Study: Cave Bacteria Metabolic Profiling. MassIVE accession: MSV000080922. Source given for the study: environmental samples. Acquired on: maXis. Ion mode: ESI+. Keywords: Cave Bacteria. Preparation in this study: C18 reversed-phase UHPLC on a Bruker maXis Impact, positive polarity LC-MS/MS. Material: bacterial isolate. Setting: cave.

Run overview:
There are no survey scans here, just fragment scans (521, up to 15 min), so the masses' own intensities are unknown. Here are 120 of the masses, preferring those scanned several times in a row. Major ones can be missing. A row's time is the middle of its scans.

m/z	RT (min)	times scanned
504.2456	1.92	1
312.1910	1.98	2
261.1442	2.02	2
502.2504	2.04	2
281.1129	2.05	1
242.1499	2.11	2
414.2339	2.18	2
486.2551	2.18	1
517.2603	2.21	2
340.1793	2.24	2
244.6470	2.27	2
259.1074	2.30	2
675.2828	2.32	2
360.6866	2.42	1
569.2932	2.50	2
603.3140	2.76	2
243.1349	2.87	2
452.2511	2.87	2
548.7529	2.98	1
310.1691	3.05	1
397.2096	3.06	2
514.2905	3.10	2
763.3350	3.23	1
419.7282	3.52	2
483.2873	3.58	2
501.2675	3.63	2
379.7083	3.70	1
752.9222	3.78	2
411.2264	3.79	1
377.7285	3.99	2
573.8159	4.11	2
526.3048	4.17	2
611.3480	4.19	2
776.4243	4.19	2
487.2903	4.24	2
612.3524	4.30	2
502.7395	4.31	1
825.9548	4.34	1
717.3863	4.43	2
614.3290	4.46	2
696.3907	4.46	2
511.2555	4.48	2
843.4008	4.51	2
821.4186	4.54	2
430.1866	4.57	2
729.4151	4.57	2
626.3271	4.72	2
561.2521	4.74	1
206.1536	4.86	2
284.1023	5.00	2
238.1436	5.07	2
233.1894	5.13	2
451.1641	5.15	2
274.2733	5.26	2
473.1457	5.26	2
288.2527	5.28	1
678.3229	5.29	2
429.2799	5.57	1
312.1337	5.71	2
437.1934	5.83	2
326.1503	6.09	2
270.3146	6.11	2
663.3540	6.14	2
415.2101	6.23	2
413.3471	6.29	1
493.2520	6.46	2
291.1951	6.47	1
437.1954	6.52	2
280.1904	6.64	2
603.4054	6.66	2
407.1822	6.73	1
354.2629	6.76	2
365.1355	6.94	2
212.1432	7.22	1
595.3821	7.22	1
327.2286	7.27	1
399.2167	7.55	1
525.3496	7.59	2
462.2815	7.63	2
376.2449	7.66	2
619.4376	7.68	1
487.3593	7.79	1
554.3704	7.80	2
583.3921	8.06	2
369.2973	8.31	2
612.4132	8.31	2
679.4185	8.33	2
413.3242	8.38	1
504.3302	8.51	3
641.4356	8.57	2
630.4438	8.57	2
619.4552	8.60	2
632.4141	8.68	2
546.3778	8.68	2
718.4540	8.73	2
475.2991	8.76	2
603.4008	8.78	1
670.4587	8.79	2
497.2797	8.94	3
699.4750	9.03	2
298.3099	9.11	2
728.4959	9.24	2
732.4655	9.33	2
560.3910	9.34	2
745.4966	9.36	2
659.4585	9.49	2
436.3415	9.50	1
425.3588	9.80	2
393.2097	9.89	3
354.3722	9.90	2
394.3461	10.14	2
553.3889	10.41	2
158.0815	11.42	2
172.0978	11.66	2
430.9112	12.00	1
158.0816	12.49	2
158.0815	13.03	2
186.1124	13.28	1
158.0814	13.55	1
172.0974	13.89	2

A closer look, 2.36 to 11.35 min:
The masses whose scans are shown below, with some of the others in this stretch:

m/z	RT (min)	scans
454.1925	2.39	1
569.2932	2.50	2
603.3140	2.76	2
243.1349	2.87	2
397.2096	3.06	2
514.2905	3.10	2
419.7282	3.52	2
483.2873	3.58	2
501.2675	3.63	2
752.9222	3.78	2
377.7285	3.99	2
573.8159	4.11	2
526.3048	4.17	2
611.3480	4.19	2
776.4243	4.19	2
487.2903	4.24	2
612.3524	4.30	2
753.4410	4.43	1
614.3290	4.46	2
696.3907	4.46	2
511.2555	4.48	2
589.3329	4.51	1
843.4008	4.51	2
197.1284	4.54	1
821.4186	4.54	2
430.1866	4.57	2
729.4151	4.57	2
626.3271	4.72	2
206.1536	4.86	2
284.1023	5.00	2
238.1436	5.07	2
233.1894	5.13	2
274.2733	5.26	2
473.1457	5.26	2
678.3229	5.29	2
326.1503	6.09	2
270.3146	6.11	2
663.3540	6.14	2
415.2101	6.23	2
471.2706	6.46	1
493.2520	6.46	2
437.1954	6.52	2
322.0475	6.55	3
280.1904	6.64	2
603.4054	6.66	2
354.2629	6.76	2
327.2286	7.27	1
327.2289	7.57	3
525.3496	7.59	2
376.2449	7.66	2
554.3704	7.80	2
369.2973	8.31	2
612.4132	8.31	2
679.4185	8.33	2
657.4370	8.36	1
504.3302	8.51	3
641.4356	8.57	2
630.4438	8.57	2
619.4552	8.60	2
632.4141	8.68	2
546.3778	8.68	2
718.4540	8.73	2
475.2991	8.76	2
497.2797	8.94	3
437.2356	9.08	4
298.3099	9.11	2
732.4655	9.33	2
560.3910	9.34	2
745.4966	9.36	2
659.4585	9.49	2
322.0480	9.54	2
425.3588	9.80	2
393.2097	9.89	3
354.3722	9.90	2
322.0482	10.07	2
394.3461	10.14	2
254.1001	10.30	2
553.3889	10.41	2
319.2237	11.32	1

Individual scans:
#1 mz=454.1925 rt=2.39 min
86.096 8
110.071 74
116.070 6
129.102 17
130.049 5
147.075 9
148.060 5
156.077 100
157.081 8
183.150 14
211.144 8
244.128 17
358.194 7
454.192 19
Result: By mass alone: 147.075 C5H11N2O3+, 116.070 C5H10NO2+, 86.096 C5H12N+.

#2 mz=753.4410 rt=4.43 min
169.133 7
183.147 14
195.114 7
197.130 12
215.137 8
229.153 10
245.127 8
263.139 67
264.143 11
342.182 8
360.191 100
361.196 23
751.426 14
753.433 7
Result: No annotation.

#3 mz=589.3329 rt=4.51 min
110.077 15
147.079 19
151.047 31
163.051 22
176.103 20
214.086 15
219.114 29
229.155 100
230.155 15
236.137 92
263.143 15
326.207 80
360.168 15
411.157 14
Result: Tentative composition C29H45N6O7+. This scan alone may not settle the call.
Assigned peaks: 163.051: C8H7N2O2+ | 176.103: C6H14N3O3+ | 214.086: C13H12NO2+ | 219.114: C12H15N2O2+ | 229.155: C11H21N2O3+ | 230.155: C15H20NO+ | 360.168: C17H22N5O4+

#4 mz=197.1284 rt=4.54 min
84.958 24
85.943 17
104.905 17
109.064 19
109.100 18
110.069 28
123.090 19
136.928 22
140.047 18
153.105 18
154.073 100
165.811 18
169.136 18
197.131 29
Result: Unknown.

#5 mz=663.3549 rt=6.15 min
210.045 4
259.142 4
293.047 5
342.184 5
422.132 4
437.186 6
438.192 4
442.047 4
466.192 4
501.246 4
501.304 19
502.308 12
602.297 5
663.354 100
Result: Tentative composition C30H56NaO14+. This ion alone may not settle the call.

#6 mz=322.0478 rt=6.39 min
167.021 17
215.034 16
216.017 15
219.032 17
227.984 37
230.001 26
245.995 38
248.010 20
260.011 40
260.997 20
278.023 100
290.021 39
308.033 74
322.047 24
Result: Formula candidates: C13H12N3O5S+, score 0.37. Precursor loses CH4O to 290.021.

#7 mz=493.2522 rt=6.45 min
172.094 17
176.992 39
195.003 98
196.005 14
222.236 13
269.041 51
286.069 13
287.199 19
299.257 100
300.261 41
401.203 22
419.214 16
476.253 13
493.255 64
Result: A weak lead: LPG 15:0, C21H43O9P, [M+Na]+. This scan alone may not settle the call.
Assigned peaks: 176.992: C3H7NaO5P+ | 195.003: C3H9NaO6P+ | 287.199: C19H27O2+ | 299.257: C18H35O3+ (C3H8NaO6P lost) | 401.203: C18H35NaO6P+ (C3H8O3 lost) | 419.214: C18H37NaO7P+ (C3H6O2 lost) | 493.255: C21H43NaO9P+ precursor

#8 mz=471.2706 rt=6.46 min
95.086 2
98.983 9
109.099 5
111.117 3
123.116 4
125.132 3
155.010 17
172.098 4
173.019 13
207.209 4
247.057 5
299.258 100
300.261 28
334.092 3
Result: Appears at about the same time as scan 7, and the two masses fit one molecule, C21H43O9P, as [M+Na]+ there and [M+H]+ here. [M+H]+ of LPG 15:0, C21H43O9P.
Assigned peaks: 98.983: H4O4P+ | 155.010: C3H8O5P+ | 173.019: C3H10O6P+ | 207.209: C15H27+ | 299.258: C18H35O3+ (C3H9O6P lost)

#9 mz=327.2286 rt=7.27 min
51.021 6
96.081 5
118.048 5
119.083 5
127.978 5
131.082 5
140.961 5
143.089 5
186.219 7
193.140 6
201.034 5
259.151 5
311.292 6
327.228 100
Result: Tentative composition C20H32NaO2+. This ion alone may not settle the call.

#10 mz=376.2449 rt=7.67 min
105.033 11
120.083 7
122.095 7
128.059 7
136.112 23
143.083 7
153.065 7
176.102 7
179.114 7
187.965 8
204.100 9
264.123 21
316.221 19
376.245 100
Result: Tentative composition C22H34NO4+. This scan alone may not settle the call.

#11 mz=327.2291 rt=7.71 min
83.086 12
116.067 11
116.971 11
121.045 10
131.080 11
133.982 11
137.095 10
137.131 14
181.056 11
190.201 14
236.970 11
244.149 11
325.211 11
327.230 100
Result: Ion formula C20H32NaO2+; adduct and structure open. This ion alone may not settle the call.

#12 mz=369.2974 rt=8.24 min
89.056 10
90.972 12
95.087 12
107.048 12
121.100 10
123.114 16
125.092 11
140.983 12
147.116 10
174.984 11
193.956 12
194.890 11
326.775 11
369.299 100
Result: Tentative composition C22H41O4+. This spectrum alone may not be enough to confirm it.

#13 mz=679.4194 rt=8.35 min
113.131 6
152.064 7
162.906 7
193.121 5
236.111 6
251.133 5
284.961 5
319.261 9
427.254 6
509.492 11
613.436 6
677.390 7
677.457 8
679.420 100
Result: Ion formula C39H60NaO8+; adduct and structure open. This ion alone may not settle the call.

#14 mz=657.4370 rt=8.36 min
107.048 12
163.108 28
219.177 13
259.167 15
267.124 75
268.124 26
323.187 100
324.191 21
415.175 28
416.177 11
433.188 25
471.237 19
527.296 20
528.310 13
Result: Tentatively CC(C)(C)c1cc(CCC(=O)OCC(CO)(CO)COC(=O)CCc2cc(C(C)(C)C)c(O)c(C(C)(C)C)c2)cc(C(C)(C)C)c1O (C39H60O8, [M+H]+). Class: Benzene and substituted derivatives.
Ranked candidates for C39H60O8 [M+H]+: CC(C)(C)c1cc(CCC(=O)OCC(CO)(CO)COC(=O)CCc2cc(C(C)(C)C)c(O)c(C(C)(C)C)c2)cc(C(C)(C)C)c1O 61% | CC(C)(C)c1cc(CCC(=O)OCC(C)(COC(=O)CCc2cc(C(C)(C)C)c(O)c(C(C)(C)C)c2)C(O)O)cc(C(C)(C)C)c1O 7% | not listed 32%
Assigned peaks: 107.048: C7H7O+ | 259.167: C17H23O2+ | 267.124: C14H19O5+ | 323.187: C18H27O5+ | 415.175: C23H27O7+ | 433.188: C23H29O8+ | 471.237: C27H35O7+ (C12H26O lost) | 527.296: C31H43O7+ (C8H18O lost)

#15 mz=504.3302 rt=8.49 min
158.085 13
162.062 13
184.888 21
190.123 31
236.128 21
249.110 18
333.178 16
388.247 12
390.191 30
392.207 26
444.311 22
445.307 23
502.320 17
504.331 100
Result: Likely formula C27H47NO6 ([M+Na]+, ion C27H47NNaO6+). This scan alone may not settle the call.
Assigned peaks: 190.123: C12H16NO+ | 388.247: C21H35NNaO4+ (C6H12O2 lost) | 390.191: C19H29NNaO6+ (C8H18 lost) | 392.207: C19H31NNaO6+ (C8H16 lost) | 504.331: C27H47NNaO6+ precursor

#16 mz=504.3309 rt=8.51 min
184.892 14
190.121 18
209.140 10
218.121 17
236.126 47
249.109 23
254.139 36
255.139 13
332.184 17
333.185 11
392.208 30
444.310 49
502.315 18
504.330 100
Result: Likely formula C27H47NO6 ([M+Na]+, ion C27H47NNaO6+). This scan alone may not settle the call.
Assigned peaks: 209.140: C9H21O5+ | 249.109: C12H18NaO4+ | 255.139: C17H19O2+ | 332.184: C17H27NNaO4+ (C10H20O2 lost) | 392.208: C19H31NNaO6+ (C8H16 lost) | 444.310: C25H43NNaO4+ (C2H4O2 lost) | 504.330: C27H47NNaO6+ precursor

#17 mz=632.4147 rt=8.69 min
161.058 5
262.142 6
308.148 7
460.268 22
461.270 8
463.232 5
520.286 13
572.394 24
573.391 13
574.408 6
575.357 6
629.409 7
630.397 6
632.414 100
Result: Tentative composition C34H59NNaO8+. This scan alone may not settle the call.
Assigned peaks: 161.058: C8H10NaO2+ | 460.268: C24H39NNaO6+ (C10H20O2 lost) | 463.232: C23H36NaO8+ (C11H23N lost) | 520.286: C26H43NNaO8+ (C8H16 lost) | 575.357: C31H52NaO8+ (C3H7N lost) | 632.414: C34H59NNaO8+ precursor

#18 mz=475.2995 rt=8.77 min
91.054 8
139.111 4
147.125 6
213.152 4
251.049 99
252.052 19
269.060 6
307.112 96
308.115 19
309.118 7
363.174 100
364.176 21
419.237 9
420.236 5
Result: Tentatively bis(2,4-ditert-butylphenyl) hydrogen phosphate, CC(C)(C)c1ccc(OP(=O)(O)Oc2ccc(C(C)(C)C)cc2C(C)(C)C)c(C(C)(C)C)c1 (C28H43O4P, [M+H]+).
Ranked candidates for C28H43O4P [M+H]+: bis(2,4-ditert-butylphenyl) hydrogen phosphate, CC(C)(C)c1ccc(OP(=O)(O)Oc2ccc(C(C)(C)C)cc2C(C)(C)C)c(C(C)(C)C)c1 68% | not listed 32%
Assigned peaks: 91.054: C7H7+ | 139.111: C9H15O+ | 307.112: C16H20O4P+ (C12H24 lost) | 363.174: C20H28O4P+ (C8H16 lost) | 419.237: C24H36O4P+ (C4H8 lost)

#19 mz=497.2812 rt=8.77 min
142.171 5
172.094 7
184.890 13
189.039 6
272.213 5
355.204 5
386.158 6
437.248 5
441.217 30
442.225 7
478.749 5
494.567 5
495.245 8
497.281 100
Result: Tentative composition C28H43NaO4P+. This ion alone may not settle the call.

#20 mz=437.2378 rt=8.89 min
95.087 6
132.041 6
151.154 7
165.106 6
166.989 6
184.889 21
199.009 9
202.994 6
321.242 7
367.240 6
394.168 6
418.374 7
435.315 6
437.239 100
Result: By mass alone: 95.087 C7H11+.

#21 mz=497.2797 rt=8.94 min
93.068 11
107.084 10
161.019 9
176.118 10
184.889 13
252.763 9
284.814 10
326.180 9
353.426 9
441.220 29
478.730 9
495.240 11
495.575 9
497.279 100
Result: Ion formula C28H43NaO4P+; adduct and structure open. This ion alone may not settle the call.

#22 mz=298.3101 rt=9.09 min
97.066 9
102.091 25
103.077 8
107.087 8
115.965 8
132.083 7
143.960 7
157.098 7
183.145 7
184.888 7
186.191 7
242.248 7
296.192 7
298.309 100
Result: Tentative composition C19H40NO+.

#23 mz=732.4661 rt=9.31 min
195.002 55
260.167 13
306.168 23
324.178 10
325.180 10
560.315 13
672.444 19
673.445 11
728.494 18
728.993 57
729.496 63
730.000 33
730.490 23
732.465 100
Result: Precursor loses C2H4O2 to 672.444.

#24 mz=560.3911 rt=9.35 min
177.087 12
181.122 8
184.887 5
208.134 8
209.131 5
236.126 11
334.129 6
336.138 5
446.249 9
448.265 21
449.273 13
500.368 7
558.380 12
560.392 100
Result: Likely formula C31H55NO6 ([M+Na]+, ion C31H55NNaO6+). This scan alone may not settle the call.
Assigned peaks: 177.087: C9H14NaO2+ | 208.134: C12H18NO2+ | 334.129: C15H21NNaO6+ | 446.249: C23H37NNaO6+ (C8H18 lost) | 448.265: C23H39NNaO6+ (C8H16 lost) | 500.368: C29H51NNaO4+ (C2H4O2 lost) | 560.392: C31H55NNaO6+ precursor

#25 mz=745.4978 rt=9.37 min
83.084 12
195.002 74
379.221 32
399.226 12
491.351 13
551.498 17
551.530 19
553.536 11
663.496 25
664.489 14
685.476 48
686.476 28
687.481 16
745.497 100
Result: Tentative composition C38H75NaO10P+.
Assigned peaks: 195.002: C3H9NaO6P+ | 553.536: C37H70NaO+ (CH5O9P lost) | 685.476: C36H71NaO8P+ (C2H4O2 lost) | 745.497: C38H75NaO10P+ precursor

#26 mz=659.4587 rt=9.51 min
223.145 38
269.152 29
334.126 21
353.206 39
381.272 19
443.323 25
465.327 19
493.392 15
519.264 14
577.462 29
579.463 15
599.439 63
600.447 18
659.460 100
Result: Likely formula C36H64N2O7 ([M+Na]+, ion C36H64N2NaO7+). This scan alone may not settle the call.
Assigned peaks: 599.439: C34H60N2NaO5+ (C2H4O2 lost) | 659.460: C36H64N2NaO7+ precursor

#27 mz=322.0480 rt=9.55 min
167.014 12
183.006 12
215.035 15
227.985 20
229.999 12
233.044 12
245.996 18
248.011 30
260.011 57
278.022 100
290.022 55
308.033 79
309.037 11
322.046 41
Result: Formula candidates: C15H13ClNO5+, score 0.09. Precursor loses CH4O to 290.022.

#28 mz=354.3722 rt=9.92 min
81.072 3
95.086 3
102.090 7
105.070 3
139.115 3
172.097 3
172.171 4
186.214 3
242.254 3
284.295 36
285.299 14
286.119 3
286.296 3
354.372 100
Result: Likely formula C23H47NO ([M+H]+, ion C23H48NO+).
Ranked candidates for C23H47NO [M+H]+: amylamine-C18:0, CCCCCCCCCCCCCCCCCC(=O)NCCCCC 8% | N-(3-methylbutyl)octadecanamide, CCCCCCCCCCCCCCCCCC(=O)NCCC(C)C 8% | not listed 84%
Assigned peaks: 95.086: C7H11+ | 102.090: C5H12NO+ | 172.171: C10H22NO+ (C13H26 lost) | 284.295: C18H38NO+ (C5H10 lost) | 354.372: C23H48NO+ precursor

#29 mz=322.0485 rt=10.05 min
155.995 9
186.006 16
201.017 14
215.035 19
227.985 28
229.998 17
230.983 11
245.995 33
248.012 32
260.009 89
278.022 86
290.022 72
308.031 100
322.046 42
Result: Precursor loses CH4O to 290.022, C3H9NO2 to 230.983.

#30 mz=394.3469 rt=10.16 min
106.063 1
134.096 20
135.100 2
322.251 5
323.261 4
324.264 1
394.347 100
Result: [M+H]+ of C28H43N, probably DODPA, CC(C)(C)CC(C)(C)c1ccc(Nc2ccc(C(C)(C)CC(C)(C)C)cc2)cc1.
Ranked candidates for C28H43N [M+H]+: DODPA, CC(C)(C)CC(C)(C)c1ccc(Nc2ccc(C(C)(C)CC(C)(C)C)cc2)cc1 71% | CCCCCC(C)(C)c1ccc(Nc2ccc(C(C)(C)CCCCC)cc2)cc1 12% | CCC(C)(C)C(C)(C)c1ccc(Nc2ccc(C(C)(C)C(C)(C)CC)cc2)cc1 4% | not listed 13%
Assigned peaks: 134.096: C9H12N+ | 322.251: C23H32N+ from *C(C)(C)c1ccc(Nc2ccc(C(C)(C)CC(C)(C)C)cc2)cc1 | 394.347: C28H44N+ precursor

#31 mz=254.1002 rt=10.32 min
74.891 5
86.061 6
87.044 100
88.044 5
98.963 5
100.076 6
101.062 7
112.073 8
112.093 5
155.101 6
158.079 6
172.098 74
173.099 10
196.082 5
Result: Tentatively 2-[acetyl(2-acetyloxyethyl)amino]ethyl acetate, CC(=O)OCCN(CCOC(C)=O)C(C)=O (C10H17NO5, [M+Na]+).
Ranked candidates for C10H17NO5 [M+Na]+: 2-[acetyl(2-acetyloxyethyl)amino]ethyl acetate, CC(=O)OCCN(CCOC(C)=O)C(C)=O 60% | not listed 40%
Assigned peaks: 86.061: C4H8NO+ (C6H9NaO4 lost) | 87.044: C4H7O2+ (C6H10NNaO3 lost) | 100.076: C5H10NO+ (C5H7NaO4 lost) | 112.073: C4H11NNaO+ (C6H6O4 lost) | 158.079: C5H13NNaO3+ (C5H4O2 lost) | 172.098: C8H14NO3+ (C2H3NaO2 lost)

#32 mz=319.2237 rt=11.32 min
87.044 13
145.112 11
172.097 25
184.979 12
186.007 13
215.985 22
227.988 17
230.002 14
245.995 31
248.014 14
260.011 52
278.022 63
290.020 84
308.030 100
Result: By mass alone: 87.044 C4H7O2+.

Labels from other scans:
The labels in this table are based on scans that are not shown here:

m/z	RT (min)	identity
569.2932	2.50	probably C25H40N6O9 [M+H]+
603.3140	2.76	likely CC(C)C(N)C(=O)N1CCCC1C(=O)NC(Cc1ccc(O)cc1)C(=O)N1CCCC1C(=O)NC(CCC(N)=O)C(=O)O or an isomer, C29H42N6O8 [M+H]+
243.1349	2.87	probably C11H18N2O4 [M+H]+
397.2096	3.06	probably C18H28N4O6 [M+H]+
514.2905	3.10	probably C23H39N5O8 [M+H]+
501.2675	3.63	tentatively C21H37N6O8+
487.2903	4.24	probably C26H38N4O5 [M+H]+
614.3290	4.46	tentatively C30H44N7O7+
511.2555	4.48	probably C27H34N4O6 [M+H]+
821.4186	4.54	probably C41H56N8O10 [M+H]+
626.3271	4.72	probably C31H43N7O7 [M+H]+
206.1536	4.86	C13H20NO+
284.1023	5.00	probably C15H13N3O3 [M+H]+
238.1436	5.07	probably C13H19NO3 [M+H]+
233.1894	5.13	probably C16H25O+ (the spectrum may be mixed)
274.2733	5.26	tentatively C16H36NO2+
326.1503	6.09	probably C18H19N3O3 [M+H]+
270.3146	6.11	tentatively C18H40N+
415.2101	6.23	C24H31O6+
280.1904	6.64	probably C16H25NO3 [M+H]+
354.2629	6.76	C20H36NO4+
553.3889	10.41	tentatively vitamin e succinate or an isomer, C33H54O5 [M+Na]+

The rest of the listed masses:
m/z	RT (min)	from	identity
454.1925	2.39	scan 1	no label
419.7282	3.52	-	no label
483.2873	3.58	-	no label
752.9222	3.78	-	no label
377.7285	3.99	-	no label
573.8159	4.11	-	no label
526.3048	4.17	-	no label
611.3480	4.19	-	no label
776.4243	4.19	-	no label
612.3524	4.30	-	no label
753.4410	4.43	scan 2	no label
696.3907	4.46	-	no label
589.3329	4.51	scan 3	tentatively C29H45N6O7+
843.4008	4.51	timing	probably [M+Na]+ of the molecule that gives 821.4186 (C41H56N8O10)
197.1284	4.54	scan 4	no label
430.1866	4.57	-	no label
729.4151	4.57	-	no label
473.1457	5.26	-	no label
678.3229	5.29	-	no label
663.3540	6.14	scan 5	tentatively C30H56NaO14+
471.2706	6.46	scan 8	LPG 15:0, C21H43O9P [M+H]+
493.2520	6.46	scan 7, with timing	probably [M+Na]+ of the molecule that gives 471.2706 (LPG 15:0)
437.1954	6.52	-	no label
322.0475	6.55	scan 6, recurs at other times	no label (perhaps background, or a peak's tail)
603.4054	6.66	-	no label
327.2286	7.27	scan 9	tentatively C20H32NaO2+
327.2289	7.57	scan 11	probably C20H32NaO2+
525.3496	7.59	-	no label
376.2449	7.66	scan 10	tentatively C22H34NO4+
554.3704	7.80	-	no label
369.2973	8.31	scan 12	tentatively C22H41O4+, in a PEG-type series, so probably a contaminant
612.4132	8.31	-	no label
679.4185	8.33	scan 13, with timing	probably [M+Na]+ of the molecule that gives 657.4370 (C39H60O8), usually a lab contaminant
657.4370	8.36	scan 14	tentatively CC(C)(C)c1cc(CCC(=O)OCC(CO)(CO)COC(=O)CCc2cc(C(C)(C)C)c(O)c(C(C)(C)C)c2)cc(C(C)(C)C)c1O, C39H60O8 [M+H]+, usually a lab contaminant
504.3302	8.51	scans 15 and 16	probably C27H47NO6 [M+Na]+
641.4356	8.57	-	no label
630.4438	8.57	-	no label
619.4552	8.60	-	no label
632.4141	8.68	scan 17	tentatively C34H59NNaO8+
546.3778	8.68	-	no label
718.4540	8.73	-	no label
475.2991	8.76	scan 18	tentatively bis(2,4-ditert-butylphenyl) hydrogen phosphate, C28H43O4P [M+H]+, usually a lab contaminant
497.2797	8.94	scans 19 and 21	tentatively C28H43NaO4P+
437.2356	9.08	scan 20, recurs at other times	no label (perhaps background, or a peak's tail)
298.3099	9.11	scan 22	tentatively C19H40NO+
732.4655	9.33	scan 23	no label
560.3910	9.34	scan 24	probably C31H55NO6 [M+Na]+
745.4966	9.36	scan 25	tentatively C38H75NaO10P+
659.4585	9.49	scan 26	probably C36H64N2O7 [M+Na]+
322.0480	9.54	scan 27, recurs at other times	no label (perhaps background, or a peak's tail)
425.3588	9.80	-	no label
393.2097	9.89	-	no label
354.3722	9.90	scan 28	probably C23H47NO [M+H]+
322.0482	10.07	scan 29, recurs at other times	no label (perhaps background, or a peak's tail)
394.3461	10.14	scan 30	likely DODPA, C28H43N [M+H]+, usually a lab contaminant
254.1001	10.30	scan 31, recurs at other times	tentatively 2-[acetyl(2-acetyloxyethyl)amino]ethyl acetate, C10H17NO5 [M+Na]+, usually a lab contaminant (perhaps background, or a peak's tail)
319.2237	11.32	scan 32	no label

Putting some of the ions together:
- At 4.54 min, 2 masses probably come from one molecule, C41H56N8O10: 821.4186 [M+H]+ and 843.4008 [M+Na]+.
- At 6.46 min, 2 masses probably come from one molecule, LPG 15:0 (C21H43O9P): 471.2706 [M+H]+ and 493.2520 [M+Na]+.
- At 8.36 min, 2 masses probably come from one molecule, tentatively CC(C)(C)c1cc(CCC(=O)OCC(CO)(CO)COC(=O)CCc2cc(C(C)(C)C)c(O)c(C(C)(C)C)c2)cc(C(C)(C)C)c1O (C39H60O8), usually a lab contaminant: 657.4370 [M+H]+ and 679.4185 [M+Na]+.